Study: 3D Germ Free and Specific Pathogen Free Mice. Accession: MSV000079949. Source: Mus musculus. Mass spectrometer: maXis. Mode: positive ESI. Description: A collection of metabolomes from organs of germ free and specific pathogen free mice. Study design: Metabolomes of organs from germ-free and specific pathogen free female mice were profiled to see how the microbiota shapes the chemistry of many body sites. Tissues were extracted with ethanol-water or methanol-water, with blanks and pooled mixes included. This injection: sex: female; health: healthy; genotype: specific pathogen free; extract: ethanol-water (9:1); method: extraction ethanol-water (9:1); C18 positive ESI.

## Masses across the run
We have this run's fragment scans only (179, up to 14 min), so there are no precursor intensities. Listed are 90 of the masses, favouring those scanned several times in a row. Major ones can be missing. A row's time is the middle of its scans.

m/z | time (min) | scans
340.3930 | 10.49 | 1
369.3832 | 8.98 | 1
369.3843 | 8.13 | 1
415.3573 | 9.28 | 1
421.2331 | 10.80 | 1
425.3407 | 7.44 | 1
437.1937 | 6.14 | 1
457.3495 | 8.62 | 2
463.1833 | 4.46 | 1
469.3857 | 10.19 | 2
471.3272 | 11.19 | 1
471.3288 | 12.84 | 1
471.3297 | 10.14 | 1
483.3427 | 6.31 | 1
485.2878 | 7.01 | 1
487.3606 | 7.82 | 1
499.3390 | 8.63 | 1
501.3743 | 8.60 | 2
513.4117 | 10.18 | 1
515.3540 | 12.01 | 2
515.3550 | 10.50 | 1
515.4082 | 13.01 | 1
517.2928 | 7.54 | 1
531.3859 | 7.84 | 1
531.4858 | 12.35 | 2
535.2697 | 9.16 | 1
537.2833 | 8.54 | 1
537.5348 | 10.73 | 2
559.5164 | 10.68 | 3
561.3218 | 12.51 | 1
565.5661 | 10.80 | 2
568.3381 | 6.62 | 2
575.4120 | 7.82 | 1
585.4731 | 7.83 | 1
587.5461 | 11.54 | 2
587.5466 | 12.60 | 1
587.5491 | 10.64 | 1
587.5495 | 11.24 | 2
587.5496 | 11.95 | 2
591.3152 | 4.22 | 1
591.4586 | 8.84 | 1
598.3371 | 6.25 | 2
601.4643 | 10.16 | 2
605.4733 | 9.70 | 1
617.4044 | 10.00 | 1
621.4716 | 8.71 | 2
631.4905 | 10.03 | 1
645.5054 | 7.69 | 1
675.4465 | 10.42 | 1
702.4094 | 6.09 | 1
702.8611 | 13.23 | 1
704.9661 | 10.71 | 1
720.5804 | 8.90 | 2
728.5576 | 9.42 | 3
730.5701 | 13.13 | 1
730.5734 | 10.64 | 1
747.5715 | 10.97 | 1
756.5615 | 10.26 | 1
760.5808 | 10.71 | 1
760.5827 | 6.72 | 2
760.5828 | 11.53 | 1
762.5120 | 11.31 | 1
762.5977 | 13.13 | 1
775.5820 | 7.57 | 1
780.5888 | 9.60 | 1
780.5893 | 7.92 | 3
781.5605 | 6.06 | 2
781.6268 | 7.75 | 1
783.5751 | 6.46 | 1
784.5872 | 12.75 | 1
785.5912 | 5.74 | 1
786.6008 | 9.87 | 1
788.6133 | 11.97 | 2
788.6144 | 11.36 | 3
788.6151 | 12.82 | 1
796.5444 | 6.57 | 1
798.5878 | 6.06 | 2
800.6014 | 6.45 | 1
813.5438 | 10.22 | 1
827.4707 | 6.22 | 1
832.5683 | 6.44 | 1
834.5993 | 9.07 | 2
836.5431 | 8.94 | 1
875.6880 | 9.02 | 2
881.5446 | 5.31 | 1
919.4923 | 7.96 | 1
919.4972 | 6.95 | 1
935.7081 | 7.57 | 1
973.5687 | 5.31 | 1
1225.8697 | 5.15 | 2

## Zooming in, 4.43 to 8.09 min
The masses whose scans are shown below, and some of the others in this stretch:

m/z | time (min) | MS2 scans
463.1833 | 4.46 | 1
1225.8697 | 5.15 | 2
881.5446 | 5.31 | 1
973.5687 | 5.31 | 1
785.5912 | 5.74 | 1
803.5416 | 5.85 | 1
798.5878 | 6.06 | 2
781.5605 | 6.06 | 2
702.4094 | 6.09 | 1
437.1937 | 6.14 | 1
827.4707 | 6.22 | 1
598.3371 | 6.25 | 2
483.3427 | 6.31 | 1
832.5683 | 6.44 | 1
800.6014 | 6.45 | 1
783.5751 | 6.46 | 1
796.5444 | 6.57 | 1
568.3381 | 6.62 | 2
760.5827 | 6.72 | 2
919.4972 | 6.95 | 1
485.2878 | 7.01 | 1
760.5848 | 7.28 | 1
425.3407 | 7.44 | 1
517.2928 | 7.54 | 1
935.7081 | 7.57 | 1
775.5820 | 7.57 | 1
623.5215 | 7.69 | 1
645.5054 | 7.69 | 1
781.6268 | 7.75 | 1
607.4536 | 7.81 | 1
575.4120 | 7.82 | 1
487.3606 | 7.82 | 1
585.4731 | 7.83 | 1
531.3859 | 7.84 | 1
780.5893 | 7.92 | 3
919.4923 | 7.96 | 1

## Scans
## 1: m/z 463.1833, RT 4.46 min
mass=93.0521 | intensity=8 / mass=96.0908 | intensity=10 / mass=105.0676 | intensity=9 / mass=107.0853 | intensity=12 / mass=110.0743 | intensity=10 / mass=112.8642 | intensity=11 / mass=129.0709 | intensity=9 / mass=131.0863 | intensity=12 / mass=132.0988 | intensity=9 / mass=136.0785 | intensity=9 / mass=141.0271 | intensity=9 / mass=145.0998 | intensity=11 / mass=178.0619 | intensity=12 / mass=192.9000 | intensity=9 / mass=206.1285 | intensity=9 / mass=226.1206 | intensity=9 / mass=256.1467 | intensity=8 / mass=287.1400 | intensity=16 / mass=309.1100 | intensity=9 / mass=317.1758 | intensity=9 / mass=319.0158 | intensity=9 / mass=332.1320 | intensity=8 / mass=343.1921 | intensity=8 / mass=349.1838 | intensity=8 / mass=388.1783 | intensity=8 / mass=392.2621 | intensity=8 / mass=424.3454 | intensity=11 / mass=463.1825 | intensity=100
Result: Tentatively Diferuloyl putrescine, COc1cc(C=CC(=O)NCCCCNC(=O)C=Cc2ccc(O)c(OC)c2)ccc1O or a related isomer (C24H28N2O6, [M+Na]+). This ion alone may not settle the call.
Annotated peaks: m/z 107.0853 C8H11+; m/z 129.0709 C10H9+; m/z 131.0863 C10H11+; m/z 141.0271 C3H6N2NaO3+; m/z 178.0619 C11H9NNa+; m/z 226.1206 C13H17NNaO+; m/z 256.1467 C17H20O2+•; m/z 317.1758 C19H25O4+; m/z 343.1921 C21H27O4+; m/z 388.1783 C24H24N2O3+•; m/z 463.1825 precursor

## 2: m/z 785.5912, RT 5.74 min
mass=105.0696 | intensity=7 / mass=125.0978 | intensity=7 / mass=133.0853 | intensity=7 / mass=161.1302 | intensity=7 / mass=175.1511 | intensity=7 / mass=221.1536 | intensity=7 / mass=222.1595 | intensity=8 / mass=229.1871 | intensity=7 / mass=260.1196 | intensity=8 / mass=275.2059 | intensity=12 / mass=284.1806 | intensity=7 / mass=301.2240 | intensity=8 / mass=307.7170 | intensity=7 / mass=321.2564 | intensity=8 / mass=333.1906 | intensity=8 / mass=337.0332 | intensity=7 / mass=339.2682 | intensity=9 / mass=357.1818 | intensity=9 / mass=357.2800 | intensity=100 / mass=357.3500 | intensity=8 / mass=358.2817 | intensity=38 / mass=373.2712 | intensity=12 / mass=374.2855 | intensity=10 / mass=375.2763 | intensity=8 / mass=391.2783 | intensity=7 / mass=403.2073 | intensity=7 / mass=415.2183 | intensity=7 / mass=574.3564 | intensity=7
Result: The ion is C48H81O8+.
Annotated peaks: m/z 105.0696 C8H9+; m/z 221.1536 C14H21O2+; m/z 321.2564 C24H33+; m/z 333.1906 C16H29O7+; m/z 339.2682 C24H35O+; m/z 357.2800 C24H37O2+; m/z 357.3500 C26H45+; m/z 375.2763 C20H39O6+

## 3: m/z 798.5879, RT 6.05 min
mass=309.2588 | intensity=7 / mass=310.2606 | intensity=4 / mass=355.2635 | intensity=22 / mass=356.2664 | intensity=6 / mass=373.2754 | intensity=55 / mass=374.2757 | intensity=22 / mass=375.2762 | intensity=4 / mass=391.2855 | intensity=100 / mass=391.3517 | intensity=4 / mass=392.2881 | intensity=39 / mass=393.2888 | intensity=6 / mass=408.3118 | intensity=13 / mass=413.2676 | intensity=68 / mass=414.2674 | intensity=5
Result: Tentative composition C48H80NO8+. This ion alone may not settle the call.
Annotated peaks: m/z 309.2588 C23H33+; m/z 355.2635 C24H35O2+; m/z 373.2754 C24H37O3+; m/z 391.2855 C24H39O4+; m/z 408.3118 C24H42NO4+; m/z 413.2676 C26H37O4+

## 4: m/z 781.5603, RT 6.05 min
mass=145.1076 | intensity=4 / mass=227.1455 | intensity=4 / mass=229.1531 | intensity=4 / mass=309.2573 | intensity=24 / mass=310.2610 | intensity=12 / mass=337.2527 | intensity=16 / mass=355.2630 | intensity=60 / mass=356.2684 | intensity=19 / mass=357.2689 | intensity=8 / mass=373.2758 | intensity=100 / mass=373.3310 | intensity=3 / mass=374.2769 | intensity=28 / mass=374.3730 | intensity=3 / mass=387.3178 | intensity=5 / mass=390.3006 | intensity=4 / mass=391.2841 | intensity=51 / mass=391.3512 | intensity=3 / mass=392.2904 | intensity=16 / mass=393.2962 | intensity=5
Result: The ion is C48H77O8+. Class: Steroids and steroid derivatives.
Annotated peaks: m/z 309.2573 C23H33+; m/z 337.2527 C24H33O+; m/z 355.2630 C24H35O2+; m/z 373.2758 C24H37O3+; m/z 391.2841 C24H39O4+

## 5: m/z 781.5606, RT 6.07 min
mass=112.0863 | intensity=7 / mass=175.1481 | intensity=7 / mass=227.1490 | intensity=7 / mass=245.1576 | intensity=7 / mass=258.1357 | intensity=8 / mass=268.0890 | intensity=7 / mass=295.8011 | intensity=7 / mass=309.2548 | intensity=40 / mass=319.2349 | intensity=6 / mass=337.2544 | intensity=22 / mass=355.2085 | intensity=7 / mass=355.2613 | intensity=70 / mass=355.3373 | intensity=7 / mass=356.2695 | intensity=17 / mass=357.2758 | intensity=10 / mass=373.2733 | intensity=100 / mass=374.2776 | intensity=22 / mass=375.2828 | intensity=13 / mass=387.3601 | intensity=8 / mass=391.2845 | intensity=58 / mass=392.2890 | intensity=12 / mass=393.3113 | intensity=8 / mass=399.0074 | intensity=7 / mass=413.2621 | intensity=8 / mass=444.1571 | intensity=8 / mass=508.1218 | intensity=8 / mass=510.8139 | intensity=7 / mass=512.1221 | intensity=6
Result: The ion is C48H77O8+. Class: Steroids and steroid derivatives.
Annotated peaks: m/z 175.1481 C13H19+; m/z 337.2544 C24H33O+; m/z 355.2613 C24H35O2+; m/z 355.3373 C26H43+; m/z 356.2695 C24H36O2+•; m/z 373.2733 C24H37O3+; m/z 387.3601 C27H47O+; m/z 391.2845 C24H39O4+

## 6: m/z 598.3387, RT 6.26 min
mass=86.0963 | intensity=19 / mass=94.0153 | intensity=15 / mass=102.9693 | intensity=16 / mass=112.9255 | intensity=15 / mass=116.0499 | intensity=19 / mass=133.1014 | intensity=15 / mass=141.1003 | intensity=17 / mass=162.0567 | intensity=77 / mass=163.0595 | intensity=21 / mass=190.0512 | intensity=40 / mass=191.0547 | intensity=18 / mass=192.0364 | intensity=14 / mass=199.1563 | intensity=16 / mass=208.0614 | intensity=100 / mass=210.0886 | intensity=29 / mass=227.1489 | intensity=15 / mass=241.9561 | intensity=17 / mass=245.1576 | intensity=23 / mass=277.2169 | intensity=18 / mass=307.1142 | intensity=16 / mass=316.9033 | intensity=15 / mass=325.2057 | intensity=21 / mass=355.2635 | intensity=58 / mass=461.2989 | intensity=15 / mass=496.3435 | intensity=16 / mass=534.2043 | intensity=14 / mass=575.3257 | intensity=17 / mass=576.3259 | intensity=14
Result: By mass alone: 133.1014 C10H13+, 116.0499 C8H6N+, 86.0963 C5H12N+. Often a marker: 86.0963 (leucine or isoleucine immonium); isomers are possible. Formula: undetermined. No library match.

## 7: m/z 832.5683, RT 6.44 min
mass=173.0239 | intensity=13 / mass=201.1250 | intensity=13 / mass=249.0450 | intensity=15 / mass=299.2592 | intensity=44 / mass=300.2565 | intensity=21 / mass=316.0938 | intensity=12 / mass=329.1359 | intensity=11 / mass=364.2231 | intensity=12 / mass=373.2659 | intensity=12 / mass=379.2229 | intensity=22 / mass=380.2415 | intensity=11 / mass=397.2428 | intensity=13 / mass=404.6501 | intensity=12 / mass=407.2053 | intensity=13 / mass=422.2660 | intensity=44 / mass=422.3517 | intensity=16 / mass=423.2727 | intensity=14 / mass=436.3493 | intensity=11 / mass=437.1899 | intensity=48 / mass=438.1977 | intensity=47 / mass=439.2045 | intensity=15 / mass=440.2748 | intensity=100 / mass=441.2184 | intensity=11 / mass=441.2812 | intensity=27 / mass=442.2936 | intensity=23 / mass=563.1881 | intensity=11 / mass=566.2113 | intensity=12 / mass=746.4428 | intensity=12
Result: Tentative composition C44H83NO11P+.
Annotated peaks: m/z 299.2592 C18H35O3+; m/z 316.0938 C13H19NO6P+; m/z 329.1359 C12H26O8P+; m/z 364.2231 C17H35NO5P+; m/z 379.2229 C18H36O6P+; m/z 380.2415 C21H34NO5+; m/z 422.2660 C20H41NO6P+; m/z 423.2727 C24H39O6+; m/z 440.2748 C20H43NO7P+; m/z 441.2184 C26H34O4P+; m/z 441.2812 C31H37O2+

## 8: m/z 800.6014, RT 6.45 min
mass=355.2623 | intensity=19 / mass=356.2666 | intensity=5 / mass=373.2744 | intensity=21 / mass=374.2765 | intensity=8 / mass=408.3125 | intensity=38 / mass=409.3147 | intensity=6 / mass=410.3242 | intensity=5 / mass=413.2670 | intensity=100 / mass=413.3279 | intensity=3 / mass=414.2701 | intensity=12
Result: Tentative composition C48H82NO8+.
Annotated peaks: m/z 355.2623 C24H35O2+; m/z 373.2744 C24H37O3+; m/z 408.3125 C24H42NO4+; m/z 410.3242 C24H44NO4+; m/z 413.2670 C26H37O4+

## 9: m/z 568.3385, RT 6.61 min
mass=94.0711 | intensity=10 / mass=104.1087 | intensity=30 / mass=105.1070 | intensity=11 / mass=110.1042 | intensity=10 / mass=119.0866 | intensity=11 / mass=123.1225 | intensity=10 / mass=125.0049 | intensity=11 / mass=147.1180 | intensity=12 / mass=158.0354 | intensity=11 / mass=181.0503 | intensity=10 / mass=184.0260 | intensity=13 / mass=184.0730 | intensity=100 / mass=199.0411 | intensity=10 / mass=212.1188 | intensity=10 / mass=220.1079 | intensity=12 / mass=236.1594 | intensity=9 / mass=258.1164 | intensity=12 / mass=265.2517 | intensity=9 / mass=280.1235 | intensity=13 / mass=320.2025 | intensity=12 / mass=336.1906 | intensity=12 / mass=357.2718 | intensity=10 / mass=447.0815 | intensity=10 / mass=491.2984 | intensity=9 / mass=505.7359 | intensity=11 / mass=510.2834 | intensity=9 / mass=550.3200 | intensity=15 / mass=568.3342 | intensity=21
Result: A weak lead: LPC 22:6, C30H50NO7P, [M+H]+.
Annotated peaks: m/z 158.0354 C10H6O2+•; m/z 181.0503 C9H9O4+; m/z 184.0730 C5H15NO4P+; m/z 265.2517 C18H33O+; m/z 568.3342 precursor

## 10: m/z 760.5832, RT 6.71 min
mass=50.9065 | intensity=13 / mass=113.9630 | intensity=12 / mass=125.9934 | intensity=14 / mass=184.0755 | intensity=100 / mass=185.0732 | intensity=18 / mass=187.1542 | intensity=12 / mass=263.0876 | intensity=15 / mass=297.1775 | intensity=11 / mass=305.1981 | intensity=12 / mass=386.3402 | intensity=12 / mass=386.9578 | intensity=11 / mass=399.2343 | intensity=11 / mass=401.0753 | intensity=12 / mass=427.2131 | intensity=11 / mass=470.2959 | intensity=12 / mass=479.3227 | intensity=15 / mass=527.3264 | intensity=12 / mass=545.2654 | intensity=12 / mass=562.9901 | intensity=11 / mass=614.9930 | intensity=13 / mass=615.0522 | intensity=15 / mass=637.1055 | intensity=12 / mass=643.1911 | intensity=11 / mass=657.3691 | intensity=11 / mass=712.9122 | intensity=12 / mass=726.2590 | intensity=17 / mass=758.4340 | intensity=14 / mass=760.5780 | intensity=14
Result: Probably PC 34:1, C42H82NO8P, as [M+H]+.

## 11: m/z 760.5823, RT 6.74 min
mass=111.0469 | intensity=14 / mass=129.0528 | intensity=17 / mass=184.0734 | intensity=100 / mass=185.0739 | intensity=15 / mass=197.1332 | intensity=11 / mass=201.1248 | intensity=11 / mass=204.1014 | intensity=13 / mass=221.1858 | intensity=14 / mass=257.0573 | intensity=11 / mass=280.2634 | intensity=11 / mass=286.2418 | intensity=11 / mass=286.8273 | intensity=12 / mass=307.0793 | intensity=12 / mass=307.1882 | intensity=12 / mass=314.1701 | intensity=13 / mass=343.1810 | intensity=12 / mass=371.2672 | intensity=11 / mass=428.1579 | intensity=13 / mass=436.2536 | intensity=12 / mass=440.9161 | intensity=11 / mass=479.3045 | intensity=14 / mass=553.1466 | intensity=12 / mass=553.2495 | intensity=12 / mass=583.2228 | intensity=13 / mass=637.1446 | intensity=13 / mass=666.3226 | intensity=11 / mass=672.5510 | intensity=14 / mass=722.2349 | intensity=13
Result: Lipid: PC 34:1 (C42H82NO8P, [M+H]+).
Annotated peaks: m/z 184.0734 C5H15NO4P+; m/z 197.1332 C15H17+; m/z 204.1014 C12H14NO2+; m/z 257.0573 C11H14O5P+; m/z 280.2634 C18H34NO+

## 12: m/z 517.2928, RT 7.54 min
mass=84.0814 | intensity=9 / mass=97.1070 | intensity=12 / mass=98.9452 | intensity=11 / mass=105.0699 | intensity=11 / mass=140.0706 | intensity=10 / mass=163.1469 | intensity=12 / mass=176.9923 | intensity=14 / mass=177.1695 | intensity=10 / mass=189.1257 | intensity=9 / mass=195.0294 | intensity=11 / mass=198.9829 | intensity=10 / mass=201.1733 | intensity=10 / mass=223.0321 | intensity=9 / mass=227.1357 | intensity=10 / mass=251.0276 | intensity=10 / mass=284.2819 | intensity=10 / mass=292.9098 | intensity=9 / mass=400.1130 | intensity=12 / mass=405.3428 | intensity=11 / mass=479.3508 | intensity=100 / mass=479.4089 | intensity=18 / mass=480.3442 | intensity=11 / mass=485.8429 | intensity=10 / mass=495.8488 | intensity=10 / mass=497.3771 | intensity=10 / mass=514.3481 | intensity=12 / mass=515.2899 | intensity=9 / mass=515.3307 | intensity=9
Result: By mass alone: 105.0699 C8H9+, 84.0814 C5H10N+. Formula: undetermined. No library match.

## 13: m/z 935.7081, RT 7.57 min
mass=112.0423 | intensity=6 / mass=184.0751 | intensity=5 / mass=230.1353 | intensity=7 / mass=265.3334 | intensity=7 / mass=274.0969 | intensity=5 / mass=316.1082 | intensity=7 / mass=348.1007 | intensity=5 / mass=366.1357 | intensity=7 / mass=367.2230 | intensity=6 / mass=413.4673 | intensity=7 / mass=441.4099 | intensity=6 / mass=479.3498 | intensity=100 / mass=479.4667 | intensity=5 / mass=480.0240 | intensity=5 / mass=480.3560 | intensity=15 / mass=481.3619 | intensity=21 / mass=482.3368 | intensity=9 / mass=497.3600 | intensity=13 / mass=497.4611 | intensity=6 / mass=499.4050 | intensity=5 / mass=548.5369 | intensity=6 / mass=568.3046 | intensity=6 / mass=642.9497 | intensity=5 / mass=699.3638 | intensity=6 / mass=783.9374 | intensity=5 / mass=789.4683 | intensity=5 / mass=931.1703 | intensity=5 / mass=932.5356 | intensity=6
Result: Tentative composition C60H96NaO6+.
Annotated peaks: m/z 367.2230 C22H32NaO3+; m/z 441.4099 C31H53O+

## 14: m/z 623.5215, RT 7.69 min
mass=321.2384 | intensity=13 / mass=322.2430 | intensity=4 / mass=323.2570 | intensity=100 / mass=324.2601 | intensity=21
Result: The ion is C36H72NaO6+.
Annotated peaks: m/z 321.2384 C18H34NaO3+

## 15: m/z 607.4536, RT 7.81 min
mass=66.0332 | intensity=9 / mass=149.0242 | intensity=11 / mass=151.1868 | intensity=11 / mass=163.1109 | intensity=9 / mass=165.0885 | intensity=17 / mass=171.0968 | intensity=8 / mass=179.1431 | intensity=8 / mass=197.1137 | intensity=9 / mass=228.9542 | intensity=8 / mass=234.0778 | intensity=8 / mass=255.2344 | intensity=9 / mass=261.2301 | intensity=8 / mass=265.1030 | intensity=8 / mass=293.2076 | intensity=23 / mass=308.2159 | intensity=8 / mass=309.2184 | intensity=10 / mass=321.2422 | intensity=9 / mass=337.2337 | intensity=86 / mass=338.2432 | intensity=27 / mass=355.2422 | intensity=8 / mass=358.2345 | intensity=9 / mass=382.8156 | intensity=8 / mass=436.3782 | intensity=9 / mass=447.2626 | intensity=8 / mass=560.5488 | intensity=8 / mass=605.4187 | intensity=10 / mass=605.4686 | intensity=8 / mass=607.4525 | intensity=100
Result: Tentative composition C34H64NaO7+.
Annotated peaks: m/z 149.0242 C8H5O3+; m/z 163.1109 C11H15O+; m/z 165.0885 C8H14NaO2+; m/z 179.1431 C12H19O+; m/z 197.1137 C9H18NaO3+; m/z 265.1030 C12H18NaO5+; m/z 293.2076 C16H30NaO3+; m/z 321.2422 C20H33O3+; m/z 337.2337 C18H34NaO4+; m/z 607.4525 precursor

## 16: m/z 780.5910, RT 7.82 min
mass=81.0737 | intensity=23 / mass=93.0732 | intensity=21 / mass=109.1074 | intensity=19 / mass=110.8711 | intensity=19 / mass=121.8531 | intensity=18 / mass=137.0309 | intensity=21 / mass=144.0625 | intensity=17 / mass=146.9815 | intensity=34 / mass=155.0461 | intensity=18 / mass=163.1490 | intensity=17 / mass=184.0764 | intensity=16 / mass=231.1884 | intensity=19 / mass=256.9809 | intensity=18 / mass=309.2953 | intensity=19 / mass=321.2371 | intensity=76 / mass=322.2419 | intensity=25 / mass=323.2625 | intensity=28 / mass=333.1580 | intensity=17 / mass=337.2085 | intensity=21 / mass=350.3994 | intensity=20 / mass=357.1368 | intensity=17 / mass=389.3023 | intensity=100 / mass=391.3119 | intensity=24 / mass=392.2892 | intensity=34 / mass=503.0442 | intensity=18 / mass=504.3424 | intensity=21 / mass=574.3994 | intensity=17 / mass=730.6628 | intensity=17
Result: Tentative composition C45H83NO7P+.

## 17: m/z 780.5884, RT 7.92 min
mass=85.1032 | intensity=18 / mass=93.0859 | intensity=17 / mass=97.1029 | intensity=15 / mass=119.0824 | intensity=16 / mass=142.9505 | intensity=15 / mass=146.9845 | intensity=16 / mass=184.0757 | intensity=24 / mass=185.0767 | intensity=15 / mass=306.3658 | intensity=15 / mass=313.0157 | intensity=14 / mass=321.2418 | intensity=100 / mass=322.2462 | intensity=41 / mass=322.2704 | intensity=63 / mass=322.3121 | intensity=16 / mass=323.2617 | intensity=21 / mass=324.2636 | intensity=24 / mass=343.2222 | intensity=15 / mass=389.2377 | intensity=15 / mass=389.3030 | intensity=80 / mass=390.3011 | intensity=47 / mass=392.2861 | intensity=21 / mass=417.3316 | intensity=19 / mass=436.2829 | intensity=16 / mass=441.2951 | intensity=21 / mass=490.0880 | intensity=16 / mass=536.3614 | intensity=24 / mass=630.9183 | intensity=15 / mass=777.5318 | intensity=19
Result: Tentative composition C45H83NO7P+.

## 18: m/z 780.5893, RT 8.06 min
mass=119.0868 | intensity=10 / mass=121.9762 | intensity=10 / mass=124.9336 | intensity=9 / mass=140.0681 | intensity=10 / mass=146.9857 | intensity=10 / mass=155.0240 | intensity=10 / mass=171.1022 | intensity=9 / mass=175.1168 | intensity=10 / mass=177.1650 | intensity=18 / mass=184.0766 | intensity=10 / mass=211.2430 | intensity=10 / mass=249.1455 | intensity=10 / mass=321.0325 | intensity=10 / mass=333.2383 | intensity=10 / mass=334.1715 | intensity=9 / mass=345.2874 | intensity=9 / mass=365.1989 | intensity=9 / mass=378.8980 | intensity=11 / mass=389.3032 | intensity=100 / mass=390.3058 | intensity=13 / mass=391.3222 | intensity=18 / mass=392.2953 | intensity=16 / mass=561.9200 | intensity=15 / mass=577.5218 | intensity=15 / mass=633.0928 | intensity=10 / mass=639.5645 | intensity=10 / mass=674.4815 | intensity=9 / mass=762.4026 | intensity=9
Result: Tentative composition C45H83NO7P+. Class: Glycerophospholipids.
Annotated peaks: m/z 171.1022 C9H15O3+; m/z 184.0766 C12H10NO+; m/z 211.2430 C15H31+; m/z 389.3032 C25H41O3+; m/z 391.3222 C25H43O3+; m/z 392.2953 C27H38NO+

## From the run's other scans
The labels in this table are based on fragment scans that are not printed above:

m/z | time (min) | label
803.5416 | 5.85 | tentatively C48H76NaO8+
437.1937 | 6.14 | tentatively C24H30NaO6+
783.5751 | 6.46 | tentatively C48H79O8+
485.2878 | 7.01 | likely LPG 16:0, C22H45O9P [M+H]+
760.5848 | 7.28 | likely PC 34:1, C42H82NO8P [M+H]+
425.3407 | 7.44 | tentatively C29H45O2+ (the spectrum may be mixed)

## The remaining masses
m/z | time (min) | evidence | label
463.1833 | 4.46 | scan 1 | tentatively Diferuloyl putrescine or an isomer, C24H28N2O6 [M+Na]+
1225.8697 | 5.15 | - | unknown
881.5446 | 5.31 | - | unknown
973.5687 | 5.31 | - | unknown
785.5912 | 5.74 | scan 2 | C48H81O8+
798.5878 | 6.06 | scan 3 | tentatively C48H80NO8+
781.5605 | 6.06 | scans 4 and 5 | C48H77O8+
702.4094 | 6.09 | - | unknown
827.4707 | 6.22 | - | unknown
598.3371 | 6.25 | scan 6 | unknown
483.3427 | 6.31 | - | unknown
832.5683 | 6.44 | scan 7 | tentatively C44H83NO11P+
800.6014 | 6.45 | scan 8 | tentatively C48H82NO8+
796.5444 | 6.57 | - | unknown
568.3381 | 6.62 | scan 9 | tentatively LPC 22:6, C30H50NO7P [M+H]+
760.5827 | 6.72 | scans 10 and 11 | likely PC 34:1, C42H82NO8P [M+H]+
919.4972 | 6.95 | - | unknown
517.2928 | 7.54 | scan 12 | unknown
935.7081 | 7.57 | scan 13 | tentatively C60H96NaO6+
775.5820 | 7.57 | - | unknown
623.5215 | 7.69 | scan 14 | C36H72NaO6+
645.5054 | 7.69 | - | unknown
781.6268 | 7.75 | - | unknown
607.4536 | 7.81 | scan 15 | tentatively C34H64NaO7+
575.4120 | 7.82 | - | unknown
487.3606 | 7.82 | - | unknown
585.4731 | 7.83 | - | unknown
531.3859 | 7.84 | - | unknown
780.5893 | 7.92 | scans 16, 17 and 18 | tentatively C45H83NO7P+
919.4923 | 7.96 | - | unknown